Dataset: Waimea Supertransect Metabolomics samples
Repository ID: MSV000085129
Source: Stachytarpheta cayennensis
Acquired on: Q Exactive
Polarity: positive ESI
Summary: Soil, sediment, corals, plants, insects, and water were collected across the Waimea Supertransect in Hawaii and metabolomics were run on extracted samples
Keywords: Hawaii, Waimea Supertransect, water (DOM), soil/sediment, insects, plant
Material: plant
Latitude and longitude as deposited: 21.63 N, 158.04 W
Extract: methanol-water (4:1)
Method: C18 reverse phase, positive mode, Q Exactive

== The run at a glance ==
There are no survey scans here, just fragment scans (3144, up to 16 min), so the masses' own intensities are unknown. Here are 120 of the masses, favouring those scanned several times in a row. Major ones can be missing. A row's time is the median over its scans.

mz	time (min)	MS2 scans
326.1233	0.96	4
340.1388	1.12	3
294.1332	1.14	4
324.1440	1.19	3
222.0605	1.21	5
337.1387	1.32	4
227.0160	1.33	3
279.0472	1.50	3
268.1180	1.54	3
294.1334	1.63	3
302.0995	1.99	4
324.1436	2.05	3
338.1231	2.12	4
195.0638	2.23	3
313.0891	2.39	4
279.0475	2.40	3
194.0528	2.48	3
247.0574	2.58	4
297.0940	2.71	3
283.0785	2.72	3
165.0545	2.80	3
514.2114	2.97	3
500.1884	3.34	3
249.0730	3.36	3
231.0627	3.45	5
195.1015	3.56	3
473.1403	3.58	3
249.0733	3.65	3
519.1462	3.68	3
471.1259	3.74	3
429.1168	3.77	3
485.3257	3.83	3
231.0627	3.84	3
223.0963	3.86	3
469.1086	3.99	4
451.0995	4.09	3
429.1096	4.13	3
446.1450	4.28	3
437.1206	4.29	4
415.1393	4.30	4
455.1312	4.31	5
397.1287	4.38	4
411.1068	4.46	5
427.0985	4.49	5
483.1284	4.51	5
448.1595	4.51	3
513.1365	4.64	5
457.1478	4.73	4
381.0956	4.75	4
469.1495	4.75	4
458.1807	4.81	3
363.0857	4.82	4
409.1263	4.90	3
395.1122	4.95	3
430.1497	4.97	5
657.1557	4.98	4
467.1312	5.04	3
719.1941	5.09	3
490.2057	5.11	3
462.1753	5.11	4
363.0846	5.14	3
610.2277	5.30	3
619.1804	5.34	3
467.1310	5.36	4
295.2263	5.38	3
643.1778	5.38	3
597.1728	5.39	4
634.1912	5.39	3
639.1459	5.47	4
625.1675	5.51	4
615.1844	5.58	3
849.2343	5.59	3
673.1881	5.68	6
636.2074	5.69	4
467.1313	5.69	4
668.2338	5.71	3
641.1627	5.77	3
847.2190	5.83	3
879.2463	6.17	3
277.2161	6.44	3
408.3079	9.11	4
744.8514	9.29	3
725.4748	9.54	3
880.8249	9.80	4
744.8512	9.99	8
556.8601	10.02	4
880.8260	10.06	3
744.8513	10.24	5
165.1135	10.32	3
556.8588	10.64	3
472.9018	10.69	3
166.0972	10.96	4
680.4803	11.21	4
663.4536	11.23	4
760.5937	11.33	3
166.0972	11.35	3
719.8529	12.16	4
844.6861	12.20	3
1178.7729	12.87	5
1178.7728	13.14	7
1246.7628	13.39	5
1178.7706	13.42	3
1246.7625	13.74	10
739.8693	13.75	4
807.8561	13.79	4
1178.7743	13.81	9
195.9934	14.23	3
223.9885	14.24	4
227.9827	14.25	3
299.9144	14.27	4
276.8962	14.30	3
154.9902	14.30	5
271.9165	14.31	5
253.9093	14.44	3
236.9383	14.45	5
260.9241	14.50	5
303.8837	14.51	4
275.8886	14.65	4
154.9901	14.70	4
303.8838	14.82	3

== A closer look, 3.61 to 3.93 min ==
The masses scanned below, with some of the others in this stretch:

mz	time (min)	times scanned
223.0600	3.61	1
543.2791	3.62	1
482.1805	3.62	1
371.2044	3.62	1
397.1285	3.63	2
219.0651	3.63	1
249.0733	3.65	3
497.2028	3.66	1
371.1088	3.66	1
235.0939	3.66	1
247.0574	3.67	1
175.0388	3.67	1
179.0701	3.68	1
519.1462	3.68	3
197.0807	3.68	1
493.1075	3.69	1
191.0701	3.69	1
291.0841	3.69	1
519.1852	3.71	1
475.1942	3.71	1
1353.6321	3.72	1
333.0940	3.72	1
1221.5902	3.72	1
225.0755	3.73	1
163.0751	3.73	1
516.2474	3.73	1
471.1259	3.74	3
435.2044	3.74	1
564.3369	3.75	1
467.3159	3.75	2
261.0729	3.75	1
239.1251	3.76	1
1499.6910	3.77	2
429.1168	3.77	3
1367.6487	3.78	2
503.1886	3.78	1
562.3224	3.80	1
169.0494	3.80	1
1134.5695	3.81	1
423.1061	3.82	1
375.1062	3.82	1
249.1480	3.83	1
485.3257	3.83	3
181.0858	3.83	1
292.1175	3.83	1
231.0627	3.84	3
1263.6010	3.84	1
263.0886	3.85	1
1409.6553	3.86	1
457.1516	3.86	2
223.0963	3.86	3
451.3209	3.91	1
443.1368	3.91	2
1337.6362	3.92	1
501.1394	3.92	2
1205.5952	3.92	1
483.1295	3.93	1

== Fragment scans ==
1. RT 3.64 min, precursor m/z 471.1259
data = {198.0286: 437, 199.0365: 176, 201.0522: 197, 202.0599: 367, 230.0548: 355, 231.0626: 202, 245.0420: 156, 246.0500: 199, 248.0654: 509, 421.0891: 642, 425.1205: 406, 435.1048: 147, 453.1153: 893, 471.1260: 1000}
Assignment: Likely formula C22H24O10 ([M+Na]+, ion C22H24NaO10+). Estimated probability 0.91.
Peak assignments:
- 198.0286 C10H7NaO3+•
- 199.0365 C10H8NaO3+
- 201.0522 C10H10NaO3+
- 202.0599 C10H11NaO3+•
- 230.0548 C11H11NaO4+•
- 231.0626 C11H12NaO4+
- 245.0420 C11H10NaO5+
- 246.0500 C11H11NaO5+•
- 248.0654 C11H13NaO5+•
- 425.1205 C21H22NaO8+ loss of CH2O2
- 453.1153 C22H22NaO9+ loss of H2O
- 471.1260 C22H24NaO10+ precursor

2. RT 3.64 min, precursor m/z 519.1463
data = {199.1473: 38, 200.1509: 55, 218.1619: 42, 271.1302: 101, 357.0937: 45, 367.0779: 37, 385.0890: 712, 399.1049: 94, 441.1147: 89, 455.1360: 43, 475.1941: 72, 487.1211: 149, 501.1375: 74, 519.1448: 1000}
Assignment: Formula C21H21F2N8O4P ([M+H]+), rings plus double bonds: 15. No structure assigned.
Peak assignments:
- 367.0779 C15H14F2N4O3P+
- 455.1360 C19H20N8O4P+ loss of C2H2F2
- 487.1211 C20H18F2N8O3P+ loss of CH4O
- 501.1375 C21H20F2N8O3P+ loss of H2O
- 519.1448 C21H22F2N8O4P+ precursor

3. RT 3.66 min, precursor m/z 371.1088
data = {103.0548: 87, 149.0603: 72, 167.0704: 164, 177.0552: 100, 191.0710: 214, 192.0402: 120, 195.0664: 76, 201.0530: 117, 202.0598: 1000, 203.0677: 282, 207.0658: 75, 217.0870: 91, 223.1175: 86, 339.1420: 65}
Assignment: Best ion formula, uncertain: C18H20NaO7+. Estimated probability 0.70.
Peak assignments:
- 103.0548 C8H7+
- 149.0603 C9H9O2+
- 167.0704 C9H11O3+
- 177.0552 C10H9O3+
- 191.0710 C11H11O3+
- 192.0402 C8H9NaO4+•
- 195.0664 C10H11O4+
- 201.0530 C10H10NaO3+
- 202.0598 C10H11NaO3+•
- 203.0677 C10H12NaO3+
- 207.0658 C11H11O4+
- 217.0870 C13H13O3+
Candidates for C18H20O7 [M+Na]+, with the chance of each:
- COc1cc(C=CCO)ccc1OC(O)C(O)c1ccc(O)c(O)c1 (in silico): 12%
- not listed: 88%

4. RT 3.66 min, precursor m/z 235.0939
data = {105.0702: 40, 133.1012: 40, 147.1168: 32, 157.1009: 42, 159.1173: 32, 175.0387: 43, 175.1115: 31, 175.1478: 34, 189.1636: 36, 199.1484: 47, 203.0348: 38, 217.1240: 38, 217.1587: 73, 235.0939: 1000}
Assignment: Likely formula C11H16O4 ([M+Na]+, ion C11H16NaO4+).

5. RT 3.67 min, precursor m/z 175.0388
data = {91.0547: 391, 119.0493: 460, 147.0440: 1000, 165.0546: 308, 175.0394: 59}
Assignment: Ion formula C10H7O3+; adduct and structure open. Estimated probability 1.00.
Peak assignments:
- 91.0547 C7H7+ loss of C3O3
- 119.0493 C8H7O+ loss of C2O2
- 147.0440 C9H7O2+ loss of CO
- 175.0394 C10H7O3+ precursor

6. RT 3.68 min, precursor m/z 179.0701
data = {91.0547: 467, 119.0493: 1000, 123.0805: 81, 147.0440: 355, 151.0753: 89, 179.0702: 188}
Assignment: Ion formula C10H11O3+; adduct and structure open. Estimated probability 1.00.
Peak assignments:
- 91.0547 C7H7+ loss of C3H4O3
- 119.0493 C8H7O+ loss of C2H4O2
- 123.0805 C8H11O+ loss of C2O2
- 147.0440 C9H7O2+ loss of CH4O
- 151.0753 C9H11O2+ loss of CO
- 179.0702 C10H11O3+ precursor

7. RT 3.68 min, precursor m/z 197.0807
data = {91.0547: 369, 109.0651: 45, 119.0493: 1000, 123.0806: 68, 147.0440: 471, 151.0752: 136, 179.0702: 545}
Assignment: Likely formula C10H12O4 ([M+H]+, ion C10H13O4+). Estimated probability 0.79.
Peak assignments:
- 91.0547 C7H7+
- 109.0651 C7H9O+ loss of C3H4O3
- 119.0493 C8H7O+ loss of C2H6O3
- 123.0806 C8H11O+ loss of C2H2O3
- 147.0440 C9H7O2+
- 151.0752 C9H11O2+ loss of CH2O2
- 179.0702 C10H11O3+ loss of H2O

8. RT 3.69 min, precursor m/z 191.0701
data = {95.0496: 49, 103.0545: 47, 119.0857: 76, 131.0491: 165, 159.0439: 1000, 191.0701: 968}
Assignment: Ion formula C11H11O3+; adduct and structure open. Estimated probability 1.00.
Peak assignments:
- 95.0496 C6H7O+ loss of C5H4O2
- 103.0545 C8H7+ loss of C3H4O3
- 119.0857 C9H11+ loss of C2O3
- 131.0491 C9H7O+ loss of C2H4O2
- 159.0439 C10H7O2+ loss of CH4O
- 191.0701 C11H11O3+ precursor

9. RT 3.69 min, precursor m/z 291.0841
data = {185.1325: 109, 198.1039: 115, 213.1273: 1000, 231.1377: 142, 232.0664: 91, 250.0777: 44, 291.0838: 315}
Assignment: Ion formula C13H16NaO6+; adduct and structure open. Another ion of the same compound would help confirm this. Some main peaks are unassigned, so the spectrum may be mixed.

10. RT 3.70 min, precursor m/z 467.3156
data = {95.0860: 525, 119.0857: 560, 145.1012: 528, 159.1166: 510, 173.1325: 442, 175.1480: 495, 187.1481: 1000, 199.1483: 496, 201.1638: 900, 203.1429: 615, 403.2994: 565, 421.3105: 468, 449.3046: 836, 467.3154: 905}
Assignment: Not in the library, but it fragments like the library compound (C=C(C)C1CCC2(C(=O)O)CCC3(C)C(CCC4C5(C)CCC(=O)C(C)(C)C5C(O)CC43C)C12) offset by -4.0313 = -H4. Ion C30H43O4+, neutral C30H42O4. The link is tentative.
Peak assignments:
- 95.0860 C7H11+
- 119.0857 C9H11+
- 145.1012 C11H13+
- 159.1166 C12H15+
- 173.1325 C13H17+
- 175.1480 C13H19+
- 187.1481 C14H19+
- 199.1483 C15H19+
- 201.1638 C15H21+
- 403.2994 C29H39O+ loss of CH2O2 + H2O
- 449.3046 C30H41O3+ loss of H2O
- 467.3154 C30H43O4+ precursor

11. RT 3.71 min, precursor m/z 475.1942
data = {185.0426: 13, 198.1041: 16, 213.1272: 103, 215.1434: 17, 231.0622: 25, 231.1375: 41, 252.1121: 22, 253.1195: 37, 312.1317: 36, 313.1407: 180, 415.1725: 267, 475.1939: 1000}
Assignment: Likely formula C23H32O9 ([M+Na]+, ion C23H32NaO9+). Estimated probability 0.82.
Peak assignments:
- 185.0426 C6H10NaO5+
- 213.1272 C15H17O+
- 215.1434 C15H19O+
- 231.1375 C15H19O2+
- 253.1195 C15H18NaO2+
- 313.1407 C17H22NaO4+
- 415.1725 C21H28NaO7+ loss of C2H4O2
- 475.1939 C23H32NaO9+ precursor

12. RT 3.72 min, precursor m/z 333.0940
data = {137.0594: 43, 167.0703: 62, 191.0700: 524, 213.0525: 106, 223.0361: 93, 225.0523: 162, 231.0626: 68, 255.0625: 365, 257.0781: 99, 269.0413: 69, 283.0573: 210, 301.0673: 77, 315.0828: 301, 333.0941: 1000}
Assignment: Likely formula C15H18O7 ([M+Na]+, ion C15H18NaO7+). Estimated probability 0.90.
Peak assignments:
- 137.0594 C8H9O2+
- 167.0703 C9H11O3+
- 191.0700 C11H11O3+
- 213.0525 C11H10NaO3+
- 225.0523 C12H10NaO3+
- 231.0626 C11H12NaO4+
- 255.0625 C13H12NaO4+ loss of C2H6O3
- 257.0781 C13H14NaO4+ loss of C2H4O3
- 333.0941 C15H18NaO7+ precursor

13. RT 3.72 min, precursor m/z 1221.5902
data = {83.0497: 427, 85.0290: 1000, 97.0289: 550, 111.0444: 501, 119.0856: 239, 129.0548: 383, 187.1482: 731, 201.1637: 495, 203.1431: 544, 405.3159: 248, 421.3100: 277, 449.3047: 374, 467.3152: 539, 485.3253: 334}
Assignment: Level 3: related to the [M+H-H2O]+ ion of Butyroside B, CC1OC(OC2C(OC(=O)C34CCC(C)(C)CC3C3=CCC5C6(C)CC(O)C(OC7OC(CO)C(O)C(O)C7O)C(C)(CO)C6C(O)CC5(C)C3(C)CC4O)OCC(O)C2O)C(O)C(O)C1OC1OCC(O)C(OC2OCC(O)(CO)C2O)C1O, with +CH2 (+14.0157 Da). That gives C58H93O27+. The link is tentative.
Peak assignments:
- 85.0290 C4H5O2+
- 97.0289 C5H5O2+
- 111.0444 C6H7O2+
- 129.0548 C6H9O3+
- 187.1482 C14H19+
- 201.1637 C15H21+
- 203.1431 C14H19O+
- 405.3159 C29H41O+
- 421.3100 C29H41O2+
- 449.3047 C30H41O3+
- 467.3152 C30H43O4+

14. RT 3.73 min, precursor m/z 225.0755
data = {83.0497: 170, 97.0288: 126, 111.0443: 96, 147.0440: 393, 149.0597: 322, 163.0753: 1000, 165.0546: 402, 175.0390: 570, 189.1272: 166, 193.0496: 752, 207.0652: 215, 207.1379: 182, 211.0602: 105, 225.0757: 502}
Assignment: Ion formula C11H13O5+; adduct and structure open. Estimated probability 1.00.
Peak assignments:
- 83.0497 C5H7O+
- 97.0288 C5H5O2+
- 111.0443 C6H7O2+
- 147.0440 C9H7O2+ loss of C2H6O3
- 149.0597 C9H9O2+ loss of C2H4O3
- 163.0753 C10H11O2+ loss of CH2O3
- 165.0546 C9H9O3+ loss of C2H4O2
- 175.0390 C10H7O3+
- 193.0496 C10H9O4+ loss of CH4O
- 207.0652 C11H11O4+ loss of H2O
- 211.0602 C10H11O5+ loss of CH2
- 225.0757 C11H13O5+ precursor

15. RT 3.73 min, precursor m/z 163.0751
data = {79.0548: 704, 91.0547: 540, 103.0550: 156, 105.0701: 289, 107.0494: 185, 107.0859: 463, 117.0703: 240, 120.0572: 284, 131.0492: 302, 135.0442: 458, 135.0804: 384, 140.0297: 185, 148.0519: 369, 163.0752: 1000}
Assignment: Ion formula C10H11O2+; adduct and structure open. Estimated probability 1.00.
Peak assignments:
- 79.0548 C6H7+ loss of C4H4O2
- 91.0547 C7H7+ loss of C3H4O2
- 103.0550 C8H7+ loss of C2H4O2
- 105.0701 C8H9+ loss of C2H2O2
- 107.0494 C7H7O+ loss of C3H4O
- 107.0859 C8H11+ loss of C2O2
- 117.0703 C9H9+ loss of CH2O2
- 120.0572 C8H8O+•
- 131.0492 C9H7O+ loss of CH4O
- 135.0442 C8H7O2+ loss of C2H4
- 135.0804 C9H11O+ loss of CO
- 148.0519 C9H8O2+•
- 163.0752 C10H11O2+ precursor

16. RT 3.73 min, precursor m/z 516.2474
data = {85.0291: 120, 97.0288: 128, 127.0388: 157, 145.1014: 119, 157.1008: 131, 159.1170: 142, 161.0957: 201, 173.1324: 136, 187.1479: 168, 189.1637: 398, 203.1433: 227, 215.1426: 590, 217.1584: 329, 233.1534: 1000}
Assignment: By mass alone: 173.1324 C13H17+, 159.1170 C12H15+, 145.1014 C11H13+, 127.0388 C6H7O3+, 97.0288 C5H5O2+, 85.0291 C4H5O2+.

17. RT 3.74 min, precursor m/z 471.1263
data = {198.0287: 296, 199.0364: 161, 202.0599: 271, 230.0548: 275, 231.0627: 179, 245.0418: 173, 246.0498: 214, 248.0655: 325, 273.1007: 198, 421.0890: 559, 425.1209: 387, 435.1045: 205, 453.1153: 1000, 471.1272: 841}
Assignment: Likely formula C22H24O10 ([M+Na]+, ion C22H24NaO10+). Estimated probability 0.90.
Peak assignments:
- 198.0287 C10H7NaO3+•
- 199.0364 C10H8NaO3+
- 202.0599 C10H11NaO3+•
- 230.0548 C11H11NaO4+•
- 231.0627 C11H12NaO4+
- 245.0418 C11H10NaO5+
- 246.0498 C11H11NaO5+•
- 248.0655 C11H13NaO5+•
- 425.1209 C21H22NaO8+ loss of CH2O2
- 453.1153 C22H22NaO9+ loss of H2O
- 471.1272 C22H24NaO10+ precursor

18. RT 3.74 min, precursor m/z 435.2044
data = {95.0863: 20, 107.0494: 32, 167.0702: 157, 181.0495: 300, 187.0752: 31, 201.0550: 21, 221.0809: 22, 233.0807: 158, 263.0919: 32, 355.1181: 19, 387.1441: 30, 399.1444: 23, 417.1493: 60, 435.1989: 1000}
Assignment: By mass alone: 107.0494 C7H7O+, 95.0863 C7H11+. Formula candidates: C23H32ClN2O4+, score 0.15.

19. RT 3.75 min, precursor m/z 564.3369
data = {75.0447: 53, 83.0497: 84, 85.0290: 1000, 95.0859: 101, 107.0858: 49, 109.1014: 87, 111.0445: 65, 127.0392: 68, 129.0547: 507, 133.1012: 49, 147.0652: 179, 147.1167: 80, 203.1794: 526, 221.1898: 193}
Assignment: Likely formula C27H46O11 ([M+NH4]+, ion C27H50NO11+). Estimated probability 0.99.
Peak assignments:
- 75.0447 C3H7O2+
- 83.0497 C5H7O+
- 85.0290 C4H5O2+
- 95.0859 C7H11+
- 107.0858 C8H11+
- 109.1014 C8H13+
- 111.0445 C6H7O2+
- 127.0392 C6H7O3+
- 129.0547 C6H9O3+
- 133.1012 C10H13+
- 147.0652 C6H11O4+
- 147.1167 C11H15+
- 203.1794 C15H23+
- 221.1898 C15H25O+

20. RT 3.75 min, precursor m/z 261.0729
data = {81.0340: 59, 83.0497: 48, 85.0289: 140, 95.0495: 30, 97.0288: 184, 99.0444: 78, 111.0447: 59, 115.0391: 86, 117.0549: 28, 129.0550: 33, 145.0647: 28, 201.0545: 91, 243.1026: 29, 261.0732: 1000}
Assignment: Ion formula C12H14NaO5+; adduct and structure open. Another ion of the same compound would help confirm this. Estimated probability 0.90.
Peak assignments:
- 81.0340 C5H5O+
- 83.0497 C5H7O+
- 85.0289 C4H5O2+
- 95.0495 C6H7O+
- 97.0288 C5H5O2+
- 99.0444 C5H7O2+
- 111.0447 C6H7O2+
- 115.0391 C5H7O3+
- 117.0549 C5H9O3+
- 129.0550 C6H9O3+
- 145.0647 C10H9O+
- 201.0545 C12H9O3+
- 261.0732 C12H14NaO5+ precursor

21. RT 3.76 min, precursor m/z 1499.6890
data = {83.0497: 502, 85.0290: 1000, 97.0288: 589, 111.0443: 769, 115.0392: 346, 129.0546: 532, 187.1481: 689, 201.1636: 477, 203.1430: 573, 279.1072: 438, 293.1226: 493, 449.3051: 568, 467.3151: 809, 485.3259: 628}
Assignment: By mass alone: 129.0546 C6H9O3+, 115.0392 C5H7O3+, 111.0443 C6H7O2+, 97.0288 C5H5O2+, 85.0290 C4H5O2+, 83.0497 C5H7O+.

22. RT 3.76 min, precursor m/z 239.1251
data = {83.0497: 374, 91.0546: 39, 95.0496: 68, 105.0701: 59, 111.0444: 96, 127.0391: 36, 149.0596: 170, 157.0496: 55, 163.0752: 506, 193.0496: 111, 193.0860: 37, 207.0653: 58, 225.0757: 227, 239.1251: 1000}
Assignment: Ion formula C11H20NaO4+; adduct and structure open. This scan alone may not settle the call.

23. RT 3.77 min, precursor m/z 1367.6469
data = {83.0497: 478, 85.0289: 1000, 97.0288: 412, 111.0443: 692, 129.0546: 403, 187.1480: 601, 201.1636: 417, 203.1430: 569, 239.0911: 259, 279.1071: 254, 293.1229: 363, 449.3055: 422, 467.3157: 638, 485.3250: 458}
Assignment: Best ion formula, uncertain: C64H103O31+. Estimated probability 0.86.
Peak assignments:
- 83.0497 C5H7O+
- 85.0289 C4H5O2+
- 97.0288 C5H5O2+
- 111.0443 C6H7O2+
- 129.0546 C6H9O3+
- 187.1480 C14H19+
- 201.1636 C15H21+
- 203.1430 C14H19O+
- 239.0911 C12H15O5+
- 279.1071 C11H19O8+
- 293.1229 C12H21O8+
- 449.3055 C30H41O3+
- 467.3157 C30H43O4+

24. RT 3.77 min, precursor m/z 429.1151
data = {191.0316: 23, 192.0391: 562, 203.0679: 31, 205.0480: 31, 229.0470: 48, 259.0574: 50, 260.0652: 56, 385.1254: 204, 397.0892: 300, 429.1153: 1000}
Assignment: Likely formula C20H22O9 ([M+Na]+, ion C20H22NaO9+). Estimated probability 0.94.
Peak assignments:
- 191.0316 C8H8NaO4+
- 192.0391 C8H9NaO4+•
- 203.0679 C10H12NaO3+
- 205.0480 C9H10NaO4+
- 229.0470 C11H10NaO4+
- 259.0574 C12H12NaO5+
- 260.0652 C12H13NaO5+•
- 385.1254 C19H22NaO7+ loss of CO2
- 397.0892 C19H18NaO8+ loss of CH4O
- 429.1153 C20H22NaO9+ precursor

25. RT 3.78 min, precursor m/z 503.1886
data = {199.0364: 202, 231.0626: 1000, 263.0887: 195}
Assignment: Best ion formula, uncertain: C24H32NaO10+. Estimated probability 0.80.
Peak assignments:
- 199.0364 C10H8NaO3+
- 231.0626 C11H12NaO4+
- 263.0887 C12H16NaO5+

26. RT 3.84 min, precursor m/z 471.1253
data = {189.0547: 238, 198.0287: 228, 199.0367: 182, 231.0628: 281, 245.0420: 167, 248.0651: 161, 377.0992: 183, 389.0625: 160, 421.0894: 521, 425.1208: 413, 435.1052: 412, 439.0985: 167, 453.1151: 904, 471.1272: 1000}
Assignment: Likely formula C22H24O10 ([M+Na]+, ion C22H24NaO10+). Estimated probability 0.89.
Peak assignments:
- 189.0547 C11H9O3+
- 198.0287 C10H7NaO3+•
- 199.0367 C10H8NaO3+
- 231.0628 C11H12NaO4+
- 245.0420 C11H10NaO5+
- 248.0651 C11H13NaO5+•
- 377.0992 C20H18NaO6+ loss of C2H6O4
- 425.1208 C21H22NaO8+ loss of CH2O2
- 453.1151 C22H22NaO9+ loss of H2O
- 471.1272 C22H24NaO10+ precursor

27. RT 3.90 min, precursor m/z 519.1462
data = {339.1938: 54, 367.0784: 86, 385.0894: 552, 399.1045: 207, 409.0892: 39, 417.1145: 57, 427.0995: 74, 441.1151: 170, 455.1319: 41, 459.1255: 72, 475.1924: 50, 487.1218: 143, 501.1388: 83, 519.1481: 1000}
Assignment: Likely formula C23H28O12 ([M+Na]+, ion C23H28NaO12+). Estimated probability 0.83.
Peak assignments:
- 367.0784 C18H16NaO7+
- 385.0894 C18H18NaO8+
- 399.1045 C19H20NaO8+
- 427.0995 C20H20NaO9+ loss of C3H8O3
- 441.1151 C21H22NaO9+ loss of C2H6O3
- 455.1319 C22H24NaO9+ loss of CH2O2 + H2O
- 459.1255 C21H24NaO10+ loss of C2H4O2
- 487.1218 C22H24NaO11+ loss of CH4O
- 501.1388 C23H26NaO11+ loss of H2O
- 519.1481 C23H28NaO12+ precursor

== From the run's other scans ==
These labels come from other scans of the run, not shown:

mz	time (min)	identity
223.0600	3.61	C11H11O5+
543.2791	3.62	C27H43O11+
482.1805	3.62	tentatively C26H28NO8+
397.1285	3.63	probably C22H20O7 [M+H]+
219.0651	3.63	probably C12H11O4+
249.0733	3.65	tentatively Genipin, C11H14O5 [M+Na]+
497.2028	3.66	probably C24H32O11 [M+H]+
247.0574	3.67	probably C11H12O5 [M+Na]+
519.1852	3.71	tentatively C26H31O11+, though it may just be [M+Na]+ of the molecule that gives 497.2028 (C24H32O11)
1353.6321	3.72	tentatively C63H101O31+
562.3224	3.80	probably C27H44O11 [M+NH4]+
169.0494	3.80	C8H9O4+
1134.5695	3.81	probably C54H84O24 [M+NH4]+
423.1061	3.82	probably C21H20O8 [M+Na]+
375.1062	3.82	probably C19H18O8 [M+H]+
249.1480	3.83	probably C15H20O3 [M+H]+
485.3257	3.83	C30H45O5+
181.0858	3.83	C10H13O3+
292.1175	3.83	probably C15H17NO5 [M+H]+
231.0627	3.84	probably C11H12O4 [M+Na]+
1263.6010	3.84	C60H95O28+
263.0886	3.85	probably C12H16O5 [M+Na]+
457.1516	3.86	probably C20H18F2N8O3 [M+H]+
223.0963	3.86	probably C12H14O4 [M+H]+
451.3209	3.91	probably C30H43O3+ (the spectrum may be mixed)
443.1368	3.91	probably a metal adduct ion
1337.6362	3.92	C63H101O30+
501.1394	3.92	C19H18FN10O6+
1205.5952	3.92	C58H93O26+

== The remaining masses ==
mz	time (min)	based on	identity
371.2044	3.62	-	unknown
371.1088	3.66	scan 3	tentatively C18H20NaO7+
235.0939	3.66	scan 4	probably C11H16O4 [M+Na]+
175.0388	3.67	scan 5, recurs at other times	C10H7O3+ (perhaps background, or a peak's tail)
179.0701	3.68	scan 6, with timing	probably [M+H-H2O]+ of the molecule that gives 197.0807 (C10H12O4)
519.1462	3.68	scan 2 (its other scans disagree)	probably C21H21F2N8O4P [M+H]+
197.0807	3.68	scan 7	probably C10H12O4 [M+H]+
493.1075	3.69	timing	probably [M+2Na-H]+ of the molecule that gives 471.1259 (C22H24O10)
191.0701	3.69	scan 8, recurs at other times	C11H11O3+ (perhaps background, or a peak's tail)
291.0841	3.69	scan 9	probably C13H16NaO6+ (the spectrum may be mixed)
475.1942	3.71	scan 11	probably C23H32O9 [M+Na]+
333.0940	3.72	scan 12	probably C15H18O7 [M+Na]+
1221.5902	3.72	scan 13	C58H93O27+
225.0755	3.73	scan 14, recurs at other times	C11H13O5+ (perhaps background, or a peak's tail)
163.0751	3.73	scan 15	C10H11O2+
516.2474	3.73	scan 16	unknown
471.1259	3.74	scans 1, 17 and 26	probably C22H24O10 [M+Na]+
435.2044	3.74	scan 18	unknown
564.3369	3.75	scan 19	probably C27H46O11 [M+NH4]+
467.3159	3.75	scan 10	C30H43O4+
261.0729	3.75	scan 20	probably C12H14NaO5+
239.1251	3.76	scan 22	probably C11H20NaO4+
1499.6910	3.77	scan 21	unknown
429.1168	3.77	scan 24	probably C20H22O9 [M+Na]+
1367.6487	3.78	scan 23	tentatively C64H103O31+
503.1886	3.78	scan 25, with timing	probably [2M+Na]+ of the molecule that gives 263.0886 (C12H16O5)
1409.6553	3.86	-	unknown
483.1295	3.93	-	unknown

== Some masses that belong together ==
- At 3.68 min, 2 masses probably come from one molecule, C10H12O4: 197.0807 [M+H]+ and 179.0701 [M+H-H2O]+.
- At 3.74 min, 2 masses probably come from one molecule, C22H24O10: 471.1259 [M+Na]+ and 493.1075 [M+2Na-H]+.
- At 3.85 min, 2 masses probably come from one molecule, C12H16O5: 263.0886 [M+Na]+ and 503.1886 [2M+Na]+.